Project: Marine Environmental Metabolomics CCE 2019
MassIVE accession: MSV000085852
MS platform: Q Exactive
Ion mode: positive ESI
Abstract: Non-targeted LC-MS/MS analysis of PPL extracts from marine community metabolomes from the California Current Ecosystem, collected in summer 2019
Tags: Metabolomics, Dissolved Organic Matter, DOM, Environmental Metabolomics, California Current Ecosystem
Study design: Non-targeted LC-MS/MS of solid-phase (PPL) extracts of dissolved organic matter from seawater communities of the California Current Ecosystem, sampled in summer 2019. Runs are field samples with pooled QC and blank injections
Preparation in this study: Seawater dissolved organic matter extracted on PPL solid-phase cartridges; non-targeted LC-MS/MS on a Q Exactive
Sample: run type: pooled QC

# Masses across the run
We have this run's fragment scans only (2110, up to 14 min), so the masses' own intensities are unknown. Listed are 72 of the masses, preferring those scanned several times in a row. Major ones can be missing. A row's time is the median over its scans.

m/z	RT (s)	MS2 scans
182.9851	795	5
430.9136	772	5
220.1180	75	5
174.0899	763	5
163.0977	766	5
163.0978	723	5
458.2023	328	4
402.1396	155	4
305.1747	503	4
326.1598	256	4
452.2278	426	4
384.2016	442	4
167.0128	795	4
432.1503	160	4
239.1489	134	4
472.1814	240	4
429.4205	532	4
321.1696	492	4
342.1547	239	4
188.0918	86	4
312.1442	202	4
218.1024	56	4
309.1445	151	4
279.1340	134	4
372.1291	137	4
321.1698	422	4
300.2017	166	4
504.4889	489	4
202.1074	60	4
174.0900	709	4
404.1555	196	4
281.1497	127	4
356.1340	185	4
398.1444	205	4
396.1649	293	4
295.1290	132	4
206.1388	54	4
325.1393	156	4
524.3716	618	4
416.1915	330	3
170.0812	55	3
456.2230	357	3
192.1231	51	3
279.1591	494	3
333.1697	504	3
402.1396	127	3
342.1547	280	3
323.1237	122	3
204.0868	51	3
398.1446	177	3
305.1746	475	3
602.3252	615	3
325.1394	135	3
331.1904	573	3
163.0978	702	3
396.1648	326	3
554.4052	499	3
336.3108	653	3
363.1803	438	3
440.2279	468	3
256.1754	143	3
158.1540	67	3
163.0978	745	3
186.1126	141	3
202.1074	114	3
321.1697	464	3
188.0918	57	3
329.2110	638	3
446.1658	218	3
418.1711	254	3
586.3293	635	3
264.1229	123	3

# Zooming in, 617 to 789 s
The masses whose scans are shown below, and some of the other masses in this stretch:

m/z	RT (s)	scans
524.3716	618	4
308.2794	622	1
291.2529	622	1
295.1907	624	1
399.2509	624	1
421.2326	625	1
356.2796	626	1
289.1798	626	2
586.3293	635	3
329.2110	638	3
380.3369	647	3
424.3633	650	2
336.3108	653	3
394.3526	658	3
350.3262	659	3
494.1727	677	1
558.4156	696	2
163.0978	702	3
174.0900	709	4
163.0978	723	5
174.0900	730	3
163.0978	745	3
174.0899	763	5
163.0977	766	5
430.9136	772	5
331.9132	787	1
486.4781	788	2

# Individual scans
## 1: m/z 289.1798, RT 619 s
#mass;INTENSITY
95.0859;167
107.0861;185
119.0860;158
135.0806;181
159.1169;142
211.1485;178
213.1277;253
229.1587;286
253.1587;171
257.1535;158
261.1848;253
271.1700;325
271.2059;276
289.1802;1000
The ion is C18H25O3+.
Peak assignments:
  289.1802 C18H25O3+ precursor
  271.1700 C18H23O2+ loss of H2O
  253.1587 C18H21O+ loss of 2 H2O
  229.1587 C16H21O+ loss of C2H4O2
  213.1277 C15H17O+ loss of C3H8O2
  211.1485 C16H19+ loss of C2H6O3
  159.1169 C12H15+
  135.0806 C9H11O+
  119.0860 C9H11+
  107.0861 C8H11+
  95.0859 C7H11+

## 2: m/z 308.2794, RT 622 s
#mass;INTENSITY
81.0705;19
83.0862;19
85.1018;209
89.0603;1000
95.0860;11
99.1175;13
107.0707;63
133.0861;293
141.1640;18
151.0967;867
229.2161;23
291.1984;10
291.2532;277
[M+NH4]+ of C16H34O4; a weak lead is 2-[2-(2-decoxyethoxy)ethoxy]ethanol, CCCCCCCCCCOCCOCCOCCO or something close to it. Class: Organooxygen compounds.
Peak assignments:
  291.2532 C16H35O4+ loss of NH3
  151.0967 C6H15O4+
  107.0707 C4H11O3+
  85.1018 C6H13+

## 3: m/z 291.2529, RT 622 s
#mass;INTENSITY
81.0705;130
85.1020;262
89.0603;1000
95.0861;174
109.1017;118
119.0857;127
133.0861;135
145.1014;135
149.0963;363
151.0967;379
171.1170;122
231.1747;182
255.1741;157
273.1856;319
Comes out with scan 2, and together they fit one molecule, C16H34O4, as [M+NH4]+ there and [M+H]+ here. [M+H]+ of C16H34O4; a weak lead is 2-[2-(2-decoxyethoxy)ethoxy]ethanol, CCCCCCCCCCOCCOCCOCCO or something close to it.
Peak assignments:
  151.0967 C6H15O4+
  119.0857 C9H11+
  109.1017 C8H13+
  95.0861 C7H11+
  85.1020 C6H13+
  81.0705 C6H9+
Ranked candidates for C16H34O4 [M+H]+:
  2-[2-(2-decoxyethoxy)ethoxy]ethanol, CCCCCCCCCCOCCOCCOCCO, p=0.41
  something else, p=0.59

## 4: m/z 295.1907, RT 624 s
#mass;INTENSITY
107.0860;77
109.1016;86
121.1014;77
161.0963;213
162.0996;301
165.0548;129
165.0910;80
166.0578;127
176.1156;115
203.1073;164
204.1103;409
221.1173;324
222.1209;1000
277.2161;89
Ion C17H27O4+, likely [M+H]+ of C17H26O4; structure open. Some main peaks are unassigned, so the spectrum may be mixed.

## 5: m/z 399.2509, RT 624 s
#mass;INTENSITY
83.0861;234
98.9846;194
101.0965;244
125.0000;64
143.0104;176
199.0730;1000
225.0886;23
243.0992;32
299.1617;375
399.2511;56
Best structure, with high confidence: Tri(butoxyethyl)phosphate, CCCCOCCOP(=O)(OCCOCCCC)OCCOCCCC (C18H39O7P, [M+H]+). Class: Organic phosphoric acids and derivatives.
Peak assignments:
  399.2511 C18H40O7P+ precursor
  199.0730 C6H16O5P+
  143.0104 C2H8O5P+
  125.0000 C2H6O4P+
  101.0965 C6H13O+ (*CCOCCCC)
  98.9846 H4O4P+
  83.0861 C6H11+
Ranked candidates for C18H39O7P [M+H]+:
  Tri(butoxyethyl)phosphate, CCCCOCCOP(=O)(OCCOCCCC)OCCOCCCC, p=0.90
  something else, p=0.10

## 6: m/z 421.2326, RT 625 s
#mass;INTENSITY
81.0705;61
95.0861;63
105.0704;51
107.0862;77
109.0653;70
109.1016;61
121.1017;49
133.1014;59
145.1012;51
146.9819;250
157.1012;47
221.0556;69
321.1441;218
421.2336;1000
Appears at about the same time as scan 5, and the two masses fit one molecule, C18H39O7P, as [M+H]+ there and [M+Na]+ here. [M+Na]+ of C18H39O7P; best candidate, uncertain: Tri(butoxyethyl)phosphate, CCCCOCCOP(=O)(OCCOCCCC)OCCOCCCC. A better scan would help confirm this.
Peak assignments:
  421.2336 C18H39NaO7P+ precursor
  321.1441 C12H27NaO6P+
  221.0556 C6H15NaO5P+
  157.1012 C12H13+
  146.9819 C2H5NaO4P+
  145.1012 C11H13+
  133.1014 C10H13+
  121.1017 C9H13+
  109.1016 C8H13+
  109.0653 C7H9O+
  107.0862 C8H11+
  105.0704 C8H9+
  95.0861 C7H11+
  81.0705 C6H9+
Ranked candidates for C18H39O7P [M+Na]+:
  Tri(butoxyethyl)phosphate, CCCCOCCOP(=O)(OCCOCCCC)OCCOCCCC, p=0.57
  something else, p=0.43

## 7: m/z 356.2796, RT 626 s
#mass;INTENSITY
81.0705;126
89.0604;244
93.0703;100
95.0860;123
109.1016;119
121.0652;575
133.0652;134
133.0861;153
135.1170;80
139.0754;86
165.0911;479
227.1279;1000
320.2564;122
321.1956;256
Ion C20H38NO4+, likely [M+NH4]+ of C20H34O4; structure open.
Peak assignments:
  227.1279 C12H19O4+
  165.0911 C10H13O2+
  139.0754 C8H11O2+
  135.1170 C10H15+
  133.0652 C9H9O+
  121.0652 C8H9O+
  109.1016 C8H13+
  95.0860 C7H11+
  93.0703 C7H9+
  81.0705 C6H9+

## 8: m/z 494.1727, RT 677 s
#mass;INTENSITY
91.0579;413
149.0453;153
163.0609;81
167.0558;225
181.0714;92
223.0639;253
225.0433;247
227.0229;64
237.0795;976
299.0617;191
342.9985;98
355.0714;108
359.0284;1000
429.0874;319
Reads as siloxane background ion.

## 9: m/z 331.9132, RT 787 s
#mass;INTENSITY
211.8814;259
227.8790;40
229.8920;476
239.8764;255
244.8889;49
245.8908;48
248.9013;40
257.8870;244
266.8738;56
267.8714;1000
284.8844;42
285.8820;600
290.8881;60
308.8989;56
Reads as inorganic or metal-containing ion.

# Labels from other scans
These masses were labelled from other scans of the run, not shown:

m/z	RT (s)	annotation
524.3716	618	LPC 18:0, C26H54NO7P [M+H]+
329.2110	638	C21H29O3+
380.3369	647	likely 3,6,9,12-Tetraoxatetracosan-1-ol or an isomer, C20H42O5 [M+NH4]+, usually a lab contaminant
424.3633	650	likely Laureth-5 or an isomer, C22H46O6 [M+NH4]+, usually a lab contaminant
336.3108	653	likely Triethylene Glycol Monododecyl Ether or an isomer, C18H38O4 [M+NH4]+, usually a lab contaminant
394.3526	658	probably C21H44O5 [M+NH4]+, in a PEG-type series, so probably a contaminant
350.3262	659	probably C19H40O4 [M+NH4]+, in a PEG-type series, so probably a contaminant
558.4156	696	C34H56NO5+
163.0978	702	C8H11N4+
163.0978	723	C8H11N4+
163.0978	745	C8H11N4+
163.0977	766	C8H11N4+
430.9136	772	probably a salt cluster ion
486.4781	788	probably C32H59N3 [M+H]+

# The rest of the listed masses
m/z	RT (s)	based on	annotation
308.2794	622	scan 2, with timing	probably [M+NH4]+ of the molecule that gives 291.2529 (tentatively 2-[2-(2-decoxyethoxy)ethoxy]ethanol or an isomer), usually a lab contaminant
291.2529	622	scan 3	tentatively 2-[2-(2-decoxyethoxy)ethoxy]ethanol or an isomer, C16H34O4 [M+H]+, usually a lab contaminant
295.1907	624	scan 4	probably C17H26O4 [M+H]+ (the spectrum may be mixed)
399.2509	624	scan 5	Tri(butoxyethyl)phosphate, C18H39O7P [M+H]+, usually a lab contaminant
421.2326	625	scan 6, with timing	probably [M+Na]+ of the molecule that gives 399.2509 (Tri(butoxyethyl)phosphate), usually a lab contaminant
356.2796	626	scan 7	probably C20H34O4 [M+NH4]+
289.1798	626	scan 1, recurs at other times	C18H25O3+ (perhaps background, or a peak's tail)
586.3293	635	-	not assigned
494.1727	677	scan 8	probably a siloxane background ion
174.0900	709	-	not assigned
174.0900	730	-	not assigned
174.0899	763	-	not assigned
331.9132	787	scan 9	probably an inorganic or metal-containing ion

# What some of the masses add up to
- At 622 s, 2 masses probably come from one molecule, tentatively 2-[2-(2-decoxyethoxy)ethoxy]ethanol or an isomer (C16H34O4), usually a lab contaminant: 291.2529 [M+H]+ and 308.2794 [M+NH4]+.
- At 624 s, 2 masses probably come from one molecule, Tri(butoxyethyl)phosphate (C18H39O7P), usually a lab contaminant: 399.2509 [M+H]+ and 421.2326 [M+Na]+.